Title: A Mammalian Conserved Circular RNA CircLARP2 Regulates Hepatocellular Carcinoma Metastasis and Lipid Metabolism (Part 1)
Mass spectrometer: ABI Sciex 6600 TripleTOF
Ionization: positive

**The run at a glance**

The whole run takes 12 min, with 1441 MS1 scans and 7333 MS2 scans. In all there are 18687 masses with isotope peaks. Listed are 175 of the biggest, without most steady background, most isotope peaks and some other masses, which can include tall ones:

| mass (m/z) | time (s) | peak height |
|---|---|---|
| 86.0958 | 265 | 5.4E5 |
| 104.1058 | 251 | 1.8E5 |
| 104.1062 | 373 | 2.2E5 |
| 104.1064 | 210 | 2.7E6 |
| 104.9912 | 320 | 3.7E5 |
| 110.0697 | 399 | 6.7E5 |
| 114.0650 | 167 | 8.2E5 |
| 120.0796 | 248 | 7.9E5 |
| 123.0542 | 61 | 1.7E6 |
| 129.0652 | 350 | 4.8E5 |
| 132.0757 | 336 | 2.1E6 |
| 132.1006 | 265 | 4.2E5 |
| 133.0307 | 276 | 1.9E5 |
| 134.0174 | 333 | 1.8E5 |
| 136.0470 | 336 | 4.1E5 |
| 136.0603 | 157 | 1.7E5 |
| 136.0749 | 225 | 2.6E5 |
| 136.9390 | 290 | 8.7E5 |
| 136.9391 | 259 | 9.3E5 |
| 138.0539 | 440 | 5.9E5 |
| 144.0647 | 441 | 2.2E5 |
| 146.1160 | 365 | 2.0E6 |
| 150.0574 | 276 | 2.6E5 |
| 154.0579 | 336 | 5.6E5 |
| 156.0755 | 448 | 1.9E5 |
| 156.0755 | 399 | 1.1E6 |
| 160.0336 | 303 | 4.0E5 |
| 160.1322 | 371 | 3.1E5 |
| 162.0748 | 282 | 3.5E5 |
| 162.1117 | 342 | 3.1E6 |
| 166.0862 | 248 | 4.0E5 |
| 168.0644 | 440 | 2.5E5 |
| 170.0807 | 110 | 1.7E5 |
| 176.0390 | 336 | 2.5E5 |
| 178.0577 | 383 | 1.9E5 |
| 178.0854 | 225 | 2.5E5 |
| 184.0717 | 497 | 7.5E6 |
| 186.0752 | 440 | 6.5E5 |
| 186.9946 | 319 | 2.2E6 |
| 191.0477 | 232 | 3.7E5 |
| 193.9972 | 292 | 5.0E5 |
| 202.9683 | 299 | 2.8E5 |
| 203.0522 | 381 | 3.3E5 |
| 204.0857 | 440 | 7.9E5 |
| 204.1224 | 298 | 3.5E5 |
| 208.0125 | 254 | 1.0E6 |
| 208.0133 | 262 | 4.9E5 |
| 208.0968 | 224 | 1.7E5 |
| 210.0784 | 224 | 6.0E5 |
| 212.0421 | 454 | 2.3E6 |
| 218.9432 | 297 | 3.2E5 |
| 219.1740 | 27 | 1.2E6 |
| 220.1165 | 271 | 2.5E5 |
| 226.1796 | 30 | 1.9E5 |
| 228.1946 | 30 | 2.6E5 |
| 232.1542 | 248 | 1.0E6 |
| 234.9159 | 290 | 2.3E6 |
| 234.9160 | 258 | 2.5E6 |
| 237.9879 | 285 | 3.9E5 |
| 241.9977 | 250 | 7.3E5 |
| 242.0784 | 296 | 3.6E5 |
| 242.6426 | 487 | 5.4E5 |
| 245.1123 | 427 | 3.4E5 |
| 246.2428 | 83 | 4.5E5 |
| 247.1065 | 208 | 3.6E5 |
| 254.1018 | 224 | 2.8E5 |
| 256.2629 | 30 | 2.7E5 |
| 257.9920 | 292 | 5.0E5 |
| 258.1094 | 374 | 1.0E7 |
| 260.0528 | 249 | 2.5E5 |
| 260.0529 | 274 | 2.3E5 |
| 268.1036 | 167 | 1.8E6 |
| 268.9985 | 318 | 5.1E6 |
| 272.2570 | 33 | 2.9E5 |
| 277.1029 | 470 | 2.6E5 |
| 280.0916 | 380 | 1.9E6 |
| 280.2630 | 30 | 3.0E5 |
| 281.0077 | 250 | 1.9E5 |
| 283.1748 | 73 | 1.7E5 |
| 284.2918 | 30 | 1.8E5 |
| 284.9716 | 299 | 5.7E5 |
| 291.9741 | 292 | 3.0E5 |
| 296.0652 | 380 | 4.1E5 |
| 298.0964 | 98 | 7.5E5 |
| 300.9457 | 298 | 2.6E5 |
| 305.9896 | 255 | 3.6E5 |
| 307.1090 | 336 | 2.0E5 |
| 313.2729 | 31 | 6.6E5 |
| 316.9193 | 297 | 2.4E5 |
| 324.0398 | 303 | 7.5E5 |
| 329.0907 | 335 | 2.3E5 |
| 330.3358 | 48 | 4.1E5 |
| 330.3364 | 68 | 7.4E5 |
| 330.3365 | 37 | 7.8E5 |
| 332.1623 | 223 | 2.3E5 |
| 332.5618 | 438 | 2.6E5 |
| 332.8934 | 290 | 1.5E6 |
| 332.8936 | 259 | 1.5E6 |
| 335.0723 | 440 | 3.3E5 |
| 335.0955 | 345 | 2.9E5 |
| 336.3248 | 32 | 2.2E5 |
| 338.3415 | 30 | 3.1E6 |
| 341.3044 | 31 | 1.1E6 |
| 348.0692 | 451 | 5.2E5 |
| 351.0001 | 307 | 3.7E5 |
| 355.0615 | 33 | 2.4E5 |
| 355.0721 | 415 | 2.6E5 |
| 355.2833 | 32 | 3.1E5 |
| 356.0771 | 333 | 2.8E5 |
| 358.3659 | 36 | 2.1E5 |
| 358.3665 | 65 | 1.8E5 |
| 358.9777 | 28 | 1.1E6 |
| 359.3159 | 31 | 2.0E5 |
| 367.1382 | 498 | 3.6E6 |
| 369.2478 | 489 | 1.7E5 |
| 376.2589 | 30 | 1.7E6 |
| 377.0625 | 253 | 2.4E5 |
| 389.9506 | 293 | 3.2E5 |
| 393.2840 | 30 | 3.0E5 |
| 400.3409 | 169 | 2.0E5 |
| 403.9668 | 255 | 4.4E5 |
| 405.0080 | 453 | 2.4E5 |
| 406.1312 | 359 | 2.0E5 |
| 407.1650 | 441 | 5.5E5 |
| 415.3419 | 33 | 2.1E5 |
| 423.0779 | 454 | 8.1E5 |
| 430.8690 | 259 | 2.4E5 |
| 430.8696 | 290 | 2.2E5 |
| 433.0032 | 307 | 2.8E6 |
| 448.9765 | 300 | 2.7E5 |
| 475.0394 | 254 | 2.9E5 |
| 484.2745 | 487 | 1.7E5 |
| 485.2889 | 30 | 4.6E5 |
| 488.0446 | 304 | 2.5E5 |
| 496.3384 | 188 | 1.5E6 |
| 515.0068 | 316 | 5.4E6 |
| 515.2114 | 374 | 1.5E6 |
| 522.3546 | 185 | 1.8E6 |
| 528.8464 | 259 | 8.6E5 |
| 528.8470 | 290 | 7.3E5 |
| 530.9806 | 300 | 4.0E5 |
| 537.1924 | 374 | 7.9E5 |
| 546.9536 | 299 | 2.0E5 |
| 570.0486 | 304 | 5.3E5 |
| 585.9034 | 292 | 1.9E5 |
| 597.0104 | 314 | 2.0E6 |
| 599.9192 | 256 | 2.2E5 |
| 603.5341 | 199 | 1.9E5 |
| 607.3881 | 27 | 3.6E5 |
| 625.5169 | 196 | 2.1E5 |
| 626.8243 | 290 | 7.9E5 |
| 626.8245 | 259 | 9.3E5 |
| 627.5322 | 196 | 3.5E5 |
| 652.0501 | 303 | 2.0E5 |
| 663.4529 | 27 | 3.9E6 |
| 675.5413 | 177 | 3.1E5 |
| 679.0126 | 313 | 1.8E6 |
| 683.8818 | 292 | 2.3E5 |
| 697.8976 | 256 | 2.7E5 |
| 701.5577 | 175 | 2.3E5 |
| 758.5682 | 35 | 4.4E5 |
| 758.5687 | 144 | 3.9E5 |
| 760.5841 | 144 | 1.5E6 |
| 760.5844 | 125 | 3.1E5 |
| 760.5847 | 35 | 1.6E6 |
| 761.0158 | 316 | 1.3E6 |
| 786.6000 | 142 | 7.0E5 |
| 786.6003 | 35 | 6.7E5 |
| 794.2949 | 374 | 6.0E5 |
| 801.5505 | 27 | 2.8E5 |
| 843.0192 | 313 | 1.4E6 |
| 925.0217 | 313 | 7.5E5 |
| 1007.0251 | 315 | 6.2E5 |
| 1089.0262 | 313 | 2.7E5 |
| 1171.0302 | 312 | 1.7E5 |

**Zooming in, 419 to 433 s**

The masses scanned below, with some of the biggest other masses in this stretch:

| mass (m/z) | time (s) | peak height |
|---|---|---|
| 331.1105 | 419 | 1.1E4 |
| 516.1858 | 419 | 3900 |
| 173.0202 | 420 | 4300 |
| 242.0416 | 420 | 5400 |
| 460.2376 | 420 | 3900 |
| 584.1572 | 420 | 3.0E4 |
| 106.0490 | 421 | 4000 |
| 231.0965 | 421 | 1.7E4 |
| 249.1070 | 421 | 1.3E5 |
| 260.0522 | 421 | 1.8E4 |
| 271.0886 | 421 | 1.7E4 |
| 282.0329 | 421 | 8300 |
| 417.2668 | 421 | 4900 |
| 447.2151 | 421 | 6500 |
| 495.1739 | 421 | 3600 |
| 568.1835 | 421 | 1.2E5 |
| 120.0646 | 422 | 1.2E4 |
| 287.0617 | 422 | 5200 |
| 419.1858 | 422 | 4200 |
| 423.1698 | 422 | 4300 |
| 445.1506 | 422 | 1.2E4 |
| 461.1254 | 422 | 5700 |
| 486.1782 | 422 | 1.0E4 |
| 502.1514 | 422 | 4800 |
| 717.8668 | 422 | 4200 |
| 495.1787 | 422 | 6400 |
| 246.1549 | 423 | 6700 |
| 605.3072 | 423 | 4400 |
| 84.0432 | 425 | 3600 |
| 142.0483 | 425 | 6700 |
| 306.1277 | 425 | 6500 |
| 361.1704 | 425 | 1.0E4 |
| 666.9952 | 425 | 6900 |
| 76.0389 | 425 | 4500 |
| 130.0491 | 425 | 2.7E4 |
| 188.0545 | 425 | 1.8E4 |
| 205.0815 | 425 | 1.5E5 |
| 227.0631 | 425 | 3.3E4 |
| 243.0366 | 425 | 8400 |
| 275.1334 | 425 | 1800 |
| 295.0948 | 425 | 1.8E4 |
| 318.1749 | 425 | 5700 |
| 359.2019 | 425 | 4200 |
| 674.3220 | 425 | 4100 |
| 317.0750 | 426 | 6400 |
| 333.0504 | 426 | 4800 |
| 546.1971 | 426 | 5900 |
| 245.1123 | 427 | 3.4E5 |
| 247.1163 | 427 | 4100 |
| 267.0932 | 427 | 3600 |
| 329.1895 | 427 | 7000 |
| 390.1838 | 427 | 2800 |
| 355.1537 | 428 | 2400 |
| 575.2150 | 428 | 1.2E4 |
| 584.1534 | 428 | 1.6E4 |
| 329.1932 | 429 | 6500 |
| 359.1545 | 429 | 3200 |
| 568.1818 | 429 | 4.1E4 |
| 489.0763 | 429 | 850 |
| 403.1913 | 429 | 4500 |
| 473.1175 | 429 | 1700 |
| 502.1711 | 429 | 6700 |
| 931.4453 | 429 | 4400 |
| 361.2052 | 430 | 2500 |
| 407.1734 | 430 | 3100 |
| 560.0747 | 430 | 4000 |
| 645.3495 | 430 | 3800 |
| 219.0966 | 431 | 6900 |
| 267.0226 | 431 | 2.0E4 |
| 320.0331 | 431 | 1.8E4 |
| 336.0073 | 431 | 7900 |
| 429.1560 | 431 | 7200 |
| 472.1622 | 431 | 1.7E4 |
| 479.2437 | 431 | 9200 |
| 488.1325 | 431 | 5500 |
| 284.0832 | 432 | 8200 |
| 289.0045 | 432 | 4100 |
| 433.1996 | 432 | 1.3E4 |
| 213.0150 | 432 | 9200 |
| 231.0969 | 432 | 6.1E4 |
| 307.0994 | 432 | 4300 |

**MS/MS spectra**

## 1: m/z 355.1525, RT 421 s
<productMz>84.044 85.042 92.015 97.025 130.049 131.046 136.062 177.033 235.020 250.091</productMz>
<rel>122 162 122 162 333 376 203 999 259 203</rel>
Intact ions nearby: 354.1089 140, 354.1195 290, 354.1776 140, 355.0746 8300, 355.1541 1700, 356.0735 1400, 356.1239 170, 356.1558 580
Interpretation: Composition C14H23N6O3S+; not identified further. This scan alone may not settle the call. Confidence 0.95. The spectrum may be mixed.
Peak formulas, by exact mass:
  136.062 = C5H6N5+
  131.046 = C4H7N2O3+
  130.049 = C5H8NO3+
  84.044 = C4H6NO+

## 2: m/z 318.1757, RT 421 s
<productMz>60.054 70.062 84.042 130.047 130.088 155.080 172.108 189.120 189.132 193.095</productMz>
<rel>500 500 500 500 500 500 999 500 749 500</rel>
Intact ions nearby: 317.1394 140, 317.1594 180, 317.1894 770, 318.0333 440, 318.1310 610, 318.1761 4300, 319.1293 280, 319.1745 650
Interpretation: Precursor loses C5H7NO3 to 189.132. By mass alone: 130.088 C6H12NO2+.

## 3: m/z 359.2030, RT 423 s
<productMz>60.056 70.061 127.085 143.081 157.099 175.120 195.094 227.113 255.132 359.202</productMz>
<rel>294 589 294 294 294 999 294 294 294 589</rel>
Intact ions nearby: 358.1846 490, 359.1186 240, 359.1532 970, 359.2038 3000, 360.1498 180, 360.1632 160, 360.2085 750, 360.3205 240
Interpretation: Tentative composition C14H27N6O5+. Confidence 0.58.
Peak formulas, by exact mass:
  359.202 = C14H27N6O5+ (precursor)
  227.113 = C9H15N4O3+
  143.081 = C6H11N2O2+
  127.085 = C6H11N2O+

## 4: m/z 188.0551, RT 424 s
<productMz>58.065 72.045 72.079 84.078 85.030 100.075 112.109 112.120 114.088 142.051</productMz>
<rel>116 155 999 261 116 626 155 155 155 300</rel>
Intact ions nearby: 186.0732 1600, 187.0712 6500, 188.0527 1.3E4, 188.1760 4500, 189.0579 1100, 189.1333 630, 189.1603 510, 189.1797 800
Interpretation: Composition C7H10NO5+; not identified further. Confidence 0.97.
Peak formulas, by exact mass:
  142.051 = C6H8NO3+ (loss of CH2O2)
  100.075 = C5H10NO+ (loss of C2O4)
  72.079 = C4H10N+
  72.045 = C3H6NO+
  58.065 = C3H8N+

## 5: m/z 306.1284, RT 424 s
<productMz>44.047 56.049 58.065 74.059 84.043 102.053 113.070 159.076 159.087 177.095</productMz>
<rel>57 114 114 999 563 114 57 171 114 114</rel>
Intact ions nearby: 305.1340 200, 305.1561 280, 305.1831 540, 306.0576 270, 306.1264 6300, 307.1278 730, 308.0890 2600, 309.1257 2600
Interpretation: C11H20N3O7+; most likely C11H19N3O7 as [M+H]+. No structure assigned. Confidence 0.94.
Peak formulas, by exact mass:
  159.076 = C6H11N2O3+
  113.070 = C5H9N2O+
  84.043 = C4H6NO+
  74.059 = C3H8NO+
  58.065 = C3H8N+
  56.049 = C3H6N+

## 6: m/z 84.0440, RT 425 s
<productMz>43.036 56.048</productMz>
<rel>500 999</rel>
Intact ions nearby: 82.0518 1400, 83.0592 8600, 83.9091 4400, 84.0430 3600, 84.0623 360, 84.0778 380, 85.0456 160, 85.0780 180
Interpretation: Elutes with scan 5, whose fragments include this mass, so it may be a piece broken off in the ion source. Going by this scan only: Tentative composition C4H6NO+. Possibly formed in the source. The spectrum may be mixed.

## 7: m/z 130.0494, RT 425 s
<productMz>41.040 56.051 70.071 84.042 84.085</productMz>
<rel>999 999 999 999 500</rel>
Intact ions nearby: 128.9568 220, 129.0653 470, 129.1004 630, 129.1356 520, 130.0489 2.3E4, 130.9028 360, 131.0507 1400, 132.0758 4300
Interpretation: C5H8NO3+; most likely C5H7NO3 as [M+H]+. No structure assigned.

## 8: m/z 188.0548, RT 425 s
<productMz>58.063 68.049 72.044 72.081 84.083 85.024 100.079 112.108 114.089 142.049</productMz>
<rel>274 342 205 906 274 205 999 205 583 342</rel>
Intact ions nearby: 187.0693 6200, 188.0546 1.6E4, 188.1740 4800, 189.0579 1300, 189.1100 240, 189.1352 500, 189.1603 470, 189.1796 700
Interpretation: Composition C7H10NO5+; not identified further. Some main peaks are unassigned, so the spectrum may be mixed.

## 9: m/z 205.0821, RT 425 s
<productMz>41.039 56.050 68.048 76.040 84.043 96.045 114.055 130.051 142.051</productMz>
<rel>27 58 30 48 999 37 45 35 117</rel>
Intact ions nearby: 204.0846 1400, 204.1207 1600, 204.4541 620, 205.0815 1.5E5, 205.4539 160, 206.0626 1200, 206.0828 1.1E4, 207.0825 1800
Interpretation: Level 2: Glutamylglycine | C7H12N2O5 | [M+H]+ | NC(CCC(=O)NCC(=O)O)C(=O)O.
Peak formulas, by exact mass:
  142.051 = C6H8NO3+ (loss of CH5NO2)
  130.051 = C5H8NO3+ (loss of C2H5NO2)
  114.055 = C5H8NO2+ (loss of C2H5NO3)
  96.045 = C5H6NO+
  84.043 = C4H6NO+
  76.040 = C2H6NO2+
  56.050 = C3H6N+
  41.039 = C3H5+

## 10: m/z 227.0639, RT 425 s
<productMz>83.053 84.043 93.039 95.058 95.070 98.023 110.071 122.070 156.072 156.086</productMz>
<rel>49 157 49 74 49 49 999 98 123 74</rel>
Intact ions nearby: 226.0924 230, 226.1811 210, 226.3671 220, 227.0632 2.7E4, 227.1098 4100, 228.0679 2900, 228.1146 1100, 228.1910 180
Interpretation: Appears at about the same time as scan 9, and together they fit one molecule, C7H12N2O5, as [M+H]+ there and [M+Na]+ here. Likely Glutamylglycine, NC(CCC(=O)NCC(=O)O)C(=O)O (C7H12N2O5, [M+Na]+). Confidence 0.73. Class: Carboxylic acids and derivatives. This ion alone may not settle the call.
Peak formulas, by exact mass:
  98.023 = C4H4NO2+
  95.058 = C3H8N2Na+

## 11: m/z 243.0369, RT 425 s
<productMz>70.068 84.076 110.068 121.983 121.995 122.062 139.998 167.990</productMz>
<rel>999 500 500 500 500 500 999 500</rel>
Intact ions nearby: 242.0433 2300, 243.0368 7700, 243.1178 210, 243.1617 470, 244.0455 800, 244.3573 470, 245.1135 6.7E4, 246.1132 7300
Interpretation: Comes out with scan 9, and together they fit one molecule, C7H12N2O5, as [M+H]+ there and [M+K]+ here. So this ion is probably C7H12KN2O5+.

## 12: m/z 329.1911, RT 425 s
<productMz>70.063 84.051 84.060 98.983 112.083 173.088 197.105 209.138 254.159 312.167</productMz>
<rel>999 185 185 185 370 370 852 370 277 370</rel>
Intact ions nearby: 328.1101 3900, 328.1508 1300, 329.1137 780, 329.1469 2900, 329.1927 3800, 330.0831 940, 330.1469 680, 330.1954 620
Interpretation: Precursor loses NH3 to 312.167. The spectrum may be mixed.

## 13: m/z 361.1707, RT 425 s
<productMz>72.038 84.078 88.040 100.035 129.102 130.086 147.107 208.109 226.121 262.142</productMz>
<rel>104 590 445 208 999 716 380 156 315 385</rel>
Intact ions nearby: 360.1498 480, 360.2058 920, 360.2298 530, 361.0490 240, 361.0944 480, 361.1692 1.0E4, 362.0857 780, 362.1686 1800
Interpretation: By mass alone: 88.040 C3H6NO2+.

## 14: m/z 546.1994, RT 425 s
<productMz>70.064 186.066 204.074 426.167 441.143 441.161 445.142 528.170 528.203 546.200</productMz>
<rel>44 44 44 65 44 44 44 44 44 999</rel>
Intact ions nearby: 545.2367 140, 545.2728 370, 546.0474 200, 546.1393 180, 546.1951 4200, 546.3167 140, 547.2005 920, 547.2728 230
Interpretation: Composition C20H36NO16+; not identified further. This scan alone may not settle the call. Confidence 0.98.
Peak formulas, by exact mass:
  546.200 = C20H36NO16+ (precursor)
  441.161 = C17H29O13+
  441.143 = C13H29O16+
  70.064 = C4H8N+

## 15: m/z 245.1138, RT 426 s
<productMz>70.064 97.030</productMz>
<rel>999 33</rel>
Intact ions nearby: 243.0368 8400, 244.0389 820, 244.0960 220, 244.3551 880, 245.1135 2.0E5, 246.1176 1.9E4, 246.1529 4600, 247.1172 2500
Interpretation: [M+H]+ of C10H16N2O5; a weak lead is Prolylglutamic acid, O=C(O)CCC(NC(=O)C1CCCN1)C(=O)O or something close to it. Confidence 0.62. Class: Carboxylic acids and derivatives.
Peak formulas, by exact mass:
  70.064 = C4H8N+

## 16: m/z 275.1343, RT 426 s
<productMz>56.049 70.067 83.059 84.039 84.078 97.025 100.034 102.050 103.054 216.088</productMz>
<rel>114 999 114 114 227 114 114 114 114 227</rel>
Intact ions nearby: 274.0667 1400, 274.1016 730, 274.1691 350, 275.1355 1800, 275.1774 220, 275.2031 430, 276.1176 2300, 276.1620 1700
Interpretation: Tentative composition C8H24N2O6P+. This ion alone may not settle the call. Some main peaks are unassigned, so the spectrum may be mixed.

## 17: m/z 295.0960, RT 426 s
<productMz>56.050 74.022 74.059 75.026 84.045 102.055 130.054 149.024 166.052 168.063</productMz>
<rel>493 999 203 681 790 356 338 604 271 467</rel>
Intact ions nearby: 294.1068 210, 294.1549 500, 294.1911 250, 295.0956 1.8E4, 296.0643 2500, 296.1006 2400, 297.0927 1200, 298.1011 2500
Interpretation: Composition C10H19N2O6S+; not identified further. Confidence 1.00. Class: Carboxylic acids and derivatives.
Peak formulas, by exact mass:
  166.052 = C5H12NO3S+
  149.024 = C8H5O3+
  102.055 = C4H8NO2+
  84.045 = C4H6NO+
  75.026 = C3H7S+
  74.059 = C3H8NO+
  56.050 = C3H6N+

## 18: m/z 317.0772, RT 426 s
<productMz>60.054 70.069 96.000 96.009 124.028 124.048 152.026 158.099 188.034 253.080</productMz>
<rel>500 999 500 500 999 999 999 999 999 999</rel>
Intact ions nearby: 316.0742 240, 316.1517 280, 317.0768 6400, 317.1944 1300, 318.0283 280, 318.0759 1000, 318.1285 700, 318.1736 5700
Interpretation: Elutes with scan 17, and together they fit one molecule, C10H18N2O6S, as [M+H]+ there and [M+Na]+ here. The ion is then C10H18N2NaO6S+.
Peak formulas, by exact mass:
  253.080 = C9H14N2NaO5+ (loss of CH4OS)
  188.034 = C5H11NNaO3S+
  158.099 = C8H16NS+

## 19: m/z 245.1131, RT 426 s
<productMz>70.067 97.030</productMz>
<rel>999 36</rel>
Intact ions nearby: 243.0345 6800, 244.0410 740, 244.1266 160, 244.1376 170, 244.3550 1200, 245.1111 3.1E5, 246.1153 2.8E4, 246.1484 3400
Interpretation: Composition C10H17N2O5+; not identified further. This scan alone may not settle the call. Some main peaks are unassigned, so the spectrum may be mixed.

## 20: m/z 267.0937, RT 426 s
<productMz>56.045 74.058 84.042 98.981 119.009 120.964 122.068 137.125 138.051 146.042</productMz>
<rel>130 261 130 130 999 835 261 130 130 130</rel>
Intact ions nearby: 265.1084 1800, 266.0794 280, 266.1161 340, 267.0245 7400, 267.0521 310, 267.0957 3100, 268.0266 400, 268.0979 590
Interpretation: Appears at about the same time as scan 15, and the two masses fit one molecule, C10H16N2O5, as [M+H]+ there and [M+Na]+ here. [M+Na]+ of C10H16N2O5; a weak lead is Prolylglutamic acid, O=C(O)CCC(NC(=O)C1CCCN1)C(=O)O or something close to it. This ion alone may not settle the call. Confidence 0.56. The spectrum may be mixed.
Peak formulas, by exact mass:
  146.042 = C3H9NNaO4+
  138.051 = C5H9NNaO2+
  84.042 = C2H7NNaO+

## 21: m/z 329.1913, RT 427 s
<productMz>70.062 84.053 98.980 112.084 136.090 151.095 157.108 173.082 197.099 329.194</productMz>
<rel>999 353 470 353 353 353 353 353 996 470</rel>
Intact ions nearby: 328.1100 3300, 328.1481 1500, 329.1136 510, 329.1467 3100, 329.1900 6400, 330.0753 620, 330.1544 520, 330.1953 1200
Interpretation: Unassigned.

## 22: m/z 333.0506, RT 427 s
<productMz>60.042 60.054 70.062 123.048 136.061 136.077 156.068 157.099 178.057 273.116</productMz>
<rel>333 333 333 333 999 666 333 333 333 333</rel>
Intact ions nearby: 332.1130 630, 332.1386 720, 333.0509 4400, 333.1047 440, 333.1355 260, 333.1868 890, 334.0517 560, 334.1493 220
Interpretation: Comes out with scan 17, and together they fit one molecule, C10H18N2O6S, as [M+H]+ there and [M+K]+ here. The ion is then C10H18KN2O6S+.
Peak formulas, by exact mass:
  136.077 = C8H10NO+
  136.061 = C4H10NO4+
  123.048 = C4H11O2S+

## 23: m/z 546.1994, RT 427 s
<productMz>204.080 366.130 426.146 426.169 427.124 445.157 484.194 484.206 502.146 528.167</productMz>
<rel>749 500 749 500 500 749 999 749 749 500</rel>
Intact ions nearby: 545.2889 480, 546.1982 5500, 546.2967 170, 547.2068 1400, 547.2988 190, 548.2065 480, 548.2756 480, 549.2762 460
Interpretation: Composition C20H36NO16+; not identified further. This scan alone may not settle the call. Confidence 0.98.
Peak formulas, by exact mass:
  484.206 = C19H34NO13+ (loss of CH2O3)
  445.157 = C16H29O14+
  427.124 = C19H23O11+
  426.146 = C12H28NO15+
  204.080 = C15H10N+

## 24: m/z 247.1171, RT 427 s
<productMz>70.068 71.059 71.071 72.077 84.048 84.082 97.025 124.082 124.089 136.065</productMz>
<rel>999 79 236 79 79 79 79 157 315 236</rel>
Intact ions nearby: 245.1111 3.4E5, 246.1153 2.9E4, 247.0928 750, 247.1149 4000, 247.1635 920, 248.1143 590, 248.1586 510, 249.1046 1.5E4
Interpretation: By mass alone: 84.082 C5H10N+, 71.059 C3H7N2+. The spectrum may be mixed.

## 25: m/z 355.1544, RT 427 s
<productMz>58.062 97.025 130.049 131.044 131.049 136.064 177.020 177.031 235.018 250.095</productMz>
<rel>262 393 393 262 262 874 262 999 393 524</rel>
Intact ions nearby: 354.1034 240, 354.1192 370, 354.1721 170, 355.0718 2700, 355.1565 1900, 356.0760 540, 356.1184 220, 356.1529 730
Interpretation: C14H23N6O3S+; most likely C14H23N6O3S as [M]+. No structure assigned. Confidence 0.88. The spectrum may be mixed.
Structure candidates for C14H23N6O3S [M]+, most likely first:
  S-Adenosylmethioninamine, C[S+](CCCN)CC1OC(n2cnc3c(N)ncnc32)C(O)C1O 0.46
  none of these 0.54
Peak formulas, by exact mass:
  131.049 = C9H7O+
  131.044 = C4H7N2O3+
  130.049 = C5H8NO3+

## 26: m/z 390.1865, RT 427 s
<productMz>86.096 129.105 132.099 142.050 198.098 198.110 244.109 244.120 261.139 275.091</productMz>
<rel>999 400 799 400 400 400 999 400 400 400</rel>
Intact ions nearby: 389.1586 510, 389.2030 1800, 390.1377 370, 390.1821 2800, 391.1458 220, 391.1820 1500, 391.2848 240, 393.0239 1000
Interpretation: Tentative composition C16H28N3O8+. Confidence 0.57.
Structure candidates for C16H27N3O8 [M+H]+, most likely first:
  Glu-Glu-Ile, CCC(C)C(NC(=O)C(CCC(=O)O)NC(=O)C(N)CCC(=O)O)C(=O)O 0.11
  CC(C)CC(NC(=O)CCC(NC(=O)CCC(N)C(=O)O)C(=O)O)C(=O)O (in silico) 0.06
  Glu-Glu-Leu, CC(C)CC(NC(=O)C(CCC(=O)O)NC(=O)C(N)CCC(=O)O)C(=O)O 0.05
  Leu-Glu-Glu, CC(C)CC(N)C(=O)NC(CCC(=O)O)C(=O)NC(CCC(=O)O)C(=O)O 0.04
  Glu-Leu-Glu, CC(C)CC(NC(=O)C(N)CCC(=O)O)C(=O)NC(CCC(=O)O)C(=O)O 0.03
  none of these 0.71
Peak formulas, by exact mass:
  275.091 = C15H15O5+
  198.098 = C6H16NO6+
  142.050 = C6H8NO3+
  86.096 = C5H12N+

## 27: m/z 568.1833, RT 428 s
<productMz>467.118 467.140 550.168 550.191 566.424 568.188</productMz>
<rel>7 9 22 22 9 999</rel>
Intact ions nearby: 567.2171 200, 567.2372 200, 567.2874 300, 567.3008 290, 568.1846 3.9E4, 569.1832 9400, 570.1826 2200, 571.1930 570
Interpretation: Composition C20H35NNaO16+; not identified further. This ion alone may not settle the call.

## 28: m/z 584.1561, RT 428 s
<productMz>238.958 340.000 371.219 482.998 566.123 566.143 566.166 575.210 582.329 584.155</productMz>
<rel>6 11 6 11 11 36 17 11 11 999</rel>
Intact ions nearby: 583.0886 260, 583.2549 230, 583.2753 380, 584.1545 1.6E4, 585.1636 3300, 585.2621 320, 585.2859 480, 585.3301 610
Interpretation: Composition C20H35KNO16+; not identified further. This ion alone may not settle the call.

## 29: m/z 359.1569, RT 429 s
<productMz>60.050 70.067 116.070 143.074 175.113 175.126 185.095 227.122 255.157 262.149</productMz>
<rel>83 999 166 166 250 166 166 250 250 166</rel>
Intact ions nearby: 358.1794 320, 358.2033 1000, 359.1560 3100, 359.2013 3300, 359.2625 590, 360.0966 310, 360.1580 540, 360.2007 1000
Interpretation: By mass alone: 116.070 C5H10NO2+. The spectrum may be mixed.

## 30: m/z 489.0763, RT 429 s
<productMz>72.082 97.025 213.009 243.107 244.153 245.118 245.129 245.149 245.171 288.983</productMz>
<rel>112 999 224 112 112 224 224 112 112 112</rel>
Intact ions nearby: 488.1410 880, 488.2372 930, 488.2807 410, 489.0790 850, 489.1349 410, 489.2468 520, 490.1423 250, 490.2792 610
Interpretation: Tentative composition C12H27O16P2+. This ion alone may not settle the call. Some main peaks are unassigned, so the spectrum may be mixed. The spectrum may be mixed.

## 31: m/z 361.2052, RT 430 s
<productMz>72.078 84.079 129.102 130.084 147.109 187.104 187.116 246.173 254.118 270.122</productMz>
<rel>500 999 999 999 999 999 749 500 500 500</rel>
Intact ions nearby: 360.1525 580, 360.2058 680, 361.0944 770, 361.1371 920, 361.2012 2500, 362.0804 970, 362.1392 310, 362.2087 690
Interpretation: Tentative composition C15H29N4O6+. This spectrum alone may not be enough to confirm it.

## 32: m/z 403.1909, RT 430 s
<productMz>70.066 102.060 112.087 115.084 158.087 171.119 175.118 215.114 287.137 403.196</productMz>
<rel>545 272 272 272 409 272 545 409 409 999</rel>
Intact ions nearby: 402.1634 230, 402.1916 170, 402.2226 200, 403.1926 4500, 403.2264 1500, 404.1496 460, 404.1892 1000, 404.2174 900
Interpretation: By mass alone: 70.066 C4H8N+.

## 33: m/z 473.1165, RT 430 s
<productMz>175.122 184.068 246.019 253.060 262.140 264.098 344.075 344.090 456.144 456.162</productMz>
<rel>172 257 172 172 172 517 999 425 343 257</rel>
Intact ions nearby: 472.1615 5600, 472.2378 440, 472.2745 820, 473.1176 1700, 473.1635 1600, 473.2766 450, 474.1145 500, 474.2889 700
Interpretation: Precursor loses C5H7NO3 to 344.075. The spectrum may be mixed.

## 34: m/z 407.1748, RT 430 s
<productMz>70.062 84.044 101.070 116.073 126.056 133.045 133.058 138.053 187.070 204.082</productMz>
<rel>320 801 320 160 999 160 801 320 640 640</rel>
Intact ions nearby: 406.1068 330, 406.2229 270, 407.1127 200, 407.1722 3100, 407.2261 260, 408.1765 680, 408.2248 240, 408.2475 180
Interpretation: C15H27N4O9+; most likely C15H26N4O9 as [M+H]+. No structure assigned. Confidence 0.74.
Structure candidates for C15H26N4O9 [M+H]+, most likely first:
  CC(=O)NC1C(NC(=O)CC(NC(=O)C(C)N)C(=O)O)OC(CO)C(O)C1O (in silico) 0.08
  CC(=O)NC1C(NC(=O)CC(NCN)C(=O)CC(=O)O)OC(CO)C(O)C1O 0.07
  CC(=O)NC1C(NC(=O)CC(N)C(=O)NC(C)C(=O)O)OC(CO)C(O)C1O (in silico) 0.07
  none of these 0.78
Peak formulas, by exact mass:
  187.070 = C7H11N2O4+
  101.070 = C4H9N2O+
  84.044 = C4H6NO+

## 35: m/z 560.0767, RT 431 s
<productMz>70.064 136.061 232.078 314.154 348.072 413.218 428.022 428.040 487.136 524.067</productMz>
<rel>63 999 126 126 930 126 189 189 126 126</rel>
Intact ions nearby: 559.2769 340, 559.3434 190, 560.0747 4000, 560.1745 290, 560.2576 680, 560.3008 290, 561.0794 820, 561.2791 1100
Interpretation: Tentative composition C15H24N5O14P2+. This scan alone may not settle the call. Confidence 0.76.
Peak formulas, by exact mass:
  428.040 = C10H16N5O10P2+
  70.064 = C4H8N+

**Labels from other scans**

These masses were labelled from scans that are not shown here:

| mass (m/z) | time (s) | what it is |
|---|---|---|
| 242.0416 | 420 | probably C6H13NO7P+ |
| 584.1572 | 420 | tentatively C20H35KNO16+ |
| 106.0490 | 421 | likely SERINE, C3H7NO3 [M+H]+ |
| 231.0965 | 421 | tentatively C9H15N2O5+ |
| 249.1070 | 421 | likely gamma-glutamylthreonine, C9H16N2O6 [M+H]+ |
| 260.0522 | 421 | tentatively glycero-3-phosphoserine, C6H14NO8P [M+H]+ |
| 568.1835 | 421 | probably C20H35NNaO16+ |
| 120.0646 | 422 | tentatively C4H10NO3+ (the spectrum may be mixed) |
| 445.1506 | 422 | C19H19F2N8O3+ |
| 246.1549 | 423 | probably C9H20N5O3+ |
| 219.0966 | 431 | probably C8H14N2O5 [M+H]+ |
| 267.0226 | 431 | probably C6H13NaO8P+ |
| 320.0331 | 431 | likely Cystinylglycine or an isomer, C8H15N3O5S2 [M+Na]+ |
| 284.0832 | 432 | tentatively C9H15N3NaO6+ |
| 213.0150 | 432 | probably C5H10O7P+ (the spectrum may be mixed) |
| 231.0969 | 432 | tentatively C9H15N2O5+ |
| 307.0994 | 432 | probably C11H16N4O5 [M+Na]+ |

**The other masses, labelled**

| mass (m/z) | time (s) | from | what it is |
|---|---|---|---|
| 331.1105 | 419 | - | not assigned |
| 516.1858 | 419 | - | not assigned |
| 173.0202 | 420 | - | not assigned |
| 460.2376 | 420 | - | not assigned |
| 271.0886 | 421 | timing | probably [M+Na]+ of the molecule that gives 249.1070 (likely gamma-glutamylthreonine) |
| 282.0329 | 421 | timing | probably [M+Na]+ of the molecule that gives 260.0522 (tentatively glycero-3-phosphoserine) |
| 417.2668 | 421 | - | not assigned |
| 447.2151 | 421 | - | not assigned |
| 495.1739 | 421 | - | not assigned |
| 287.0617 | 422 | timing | probably [M+K]+ of the molecule that gives 249.1070 (likely gamma-glutamylthreonine) |
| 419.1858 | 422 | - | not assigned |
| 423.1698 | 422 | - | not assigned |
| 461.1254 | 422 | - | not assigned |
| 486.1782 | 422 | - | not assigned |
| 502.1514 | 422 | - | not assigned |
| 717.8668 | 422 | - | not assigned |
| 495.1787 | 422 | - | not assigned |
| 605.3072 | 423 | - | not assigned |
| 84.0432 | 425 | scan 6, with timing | C4H6NO+, probably an in-source fragment of the molecule that gives 205.0815 (putatively Glutamylglycine) |
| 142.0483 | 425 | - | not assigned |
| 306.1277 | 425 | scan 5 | probably C11H19N3O7 [M+H]+ |
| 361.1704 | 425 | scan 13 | not assigned |
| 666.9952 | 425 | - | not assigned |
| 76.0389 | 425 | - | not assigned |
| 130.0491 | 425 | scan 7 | probably C5H7NO3 [M+H]+ |
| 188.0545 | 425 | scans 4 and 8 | C7H10NO5+ |
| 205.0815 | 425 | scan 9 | putatively Glutamylglycine, C7H12N2O5 [M+H]+ |
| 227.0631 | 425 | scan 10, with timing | probably [M+Na]+ of the molecule that gives 205.0815 (putatively Glutamylglycine) |
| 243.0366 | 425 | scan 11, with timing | probably [M+K]+ of the molecule that gives 205.0815 (putatively Glutamylglycine) |
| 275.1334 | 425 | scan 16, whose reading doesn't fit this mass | not assigned |
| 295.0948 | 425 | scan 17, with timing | probably [M+H]+ of the molecule that gives 333.0504 (C10H18N2O6S) |
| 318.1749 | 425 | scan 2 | not assigned |
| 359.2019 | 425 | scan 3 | tentatively C14H27N6O5+ |
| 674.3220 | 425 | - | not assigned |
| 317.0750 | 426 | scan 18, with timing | probably [M+Na]+ of the molecule that gives 333.0504 (C10H18N2O6S) |
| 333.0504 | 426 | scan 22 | probably C10H18N2O6S [M+K]+ |
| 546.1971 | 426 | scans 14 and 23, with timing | probably [M+H]+ of the molecule that gives 584.1534 (C20H35NO16) |
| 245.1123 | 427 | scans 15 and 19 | tentatively Prolylglutamic acid or an isomer, C10H16N2O5 [M+H]+ |
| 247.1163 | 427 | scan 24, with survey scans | probably an isotope peak of 245.1123 |
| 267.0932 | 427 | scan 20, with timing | probably [M+Na]+ of the molecule that gives 245.1123 (tentatively Prolylglutamic acid or an isomer) |
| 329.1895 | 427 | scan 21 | not assigned |
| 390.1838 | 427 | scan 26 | tentatively C16H28N3O8+ |
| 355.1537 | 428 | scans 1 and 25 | probably C14H23N6O3S [M]+ (the spectrum may be mixed) |
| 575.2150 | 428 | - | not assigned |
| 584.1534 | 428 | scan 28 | probably C20H35KNO16+, which with 546.1971 and 568.1818 fits [M+K]+ of C20H35NO16 |
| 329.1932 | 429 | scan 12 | not assigned |
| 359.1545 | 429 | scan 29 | not assigned |
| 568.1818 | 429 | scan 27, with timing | probably [M+Na]+ of the molecule that gives 584.1534 (C20H35NO16) |
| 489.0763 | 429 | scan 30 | tentatively C12H27O16P2+ (the spectrum may be mixed) |
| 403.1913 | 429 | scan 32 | not assigned |
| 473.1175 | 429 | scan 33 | not assigned |
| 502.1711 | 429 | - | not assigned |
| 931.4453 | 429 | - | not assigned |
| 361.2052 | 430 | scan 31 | tentatively C15H29N4O6+ |
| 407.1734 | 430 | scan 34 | probably C15H26N4O9 [M+H]+ |
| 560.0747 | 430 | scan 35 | tentatively C15H24N5O14P2+ |
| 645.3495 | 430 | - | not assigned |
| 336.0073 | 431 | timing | probably [M+K]+ of the molecule that gives 320.0331 (likely Cystinylglycine or an isomer) |
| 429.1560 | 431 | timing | probably [M+Na]+ of the molecule that gives 407.1734 (C15H26N4O9) |
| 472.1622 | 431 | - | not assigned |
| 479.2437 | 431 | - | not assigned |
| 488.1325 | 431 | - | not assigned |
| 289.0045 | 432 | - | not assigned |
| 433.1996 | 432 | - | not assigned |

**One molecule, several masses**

- At 421 s, 3 masses probably come from one molecule, likely gamma-glutamylthreonine (C9H16N2O6): 249.1070 [M+H]+, 271.0886 [M+Na]+ and 287.0617 [M+K]+.
- At 421 s, 2 masses probably come from one molecule, tentatively glycero-3-phosphoserine (C6H14NO8P): 260.0522 [M+H]+ and 282.0329 [M+Na]+.
- At 425 s, 4 masses probably come from one molecule, putatively Glutamylglycine (C7H12N2O5): 205.0815 [M+H]+, 227.0631 [M+Na]+, 243.0366 [M+K]+ and 84.0432 fragment.
- At 426 s, 3 masses probably come from one molecule, C10H18N2O6S: 333.0504 [M+K]+, 295.0948 [M+H]+ and 317.0750 [M+Na]+.
- At 427 s, 2 masses probably come from one molecule, tentatively Prolylglutamic acid or an isomer (C10H16N2O5): 245.1123 [M+H]+ and 267.0932 [M+Na]+.
- At 428 s, 3 masses probably come from one molecule, C20H35NO16: 584.1534 [M+K]+, 546.1971 [M+H]+ and 568.1818 [M+Na]+.
- At 430 s, 2 masses probably come from one molecule, C15H26N4O9: 407.1734 [M+H]+ and 429.1560 [M+Na]+.
- At 431 s, 2 masses probably come from one molecule, likely Cystinylglycine or an isomer (C8H15N3O5S2): 320.0331 [M+Na]+ and 336.0073 [M+K]+.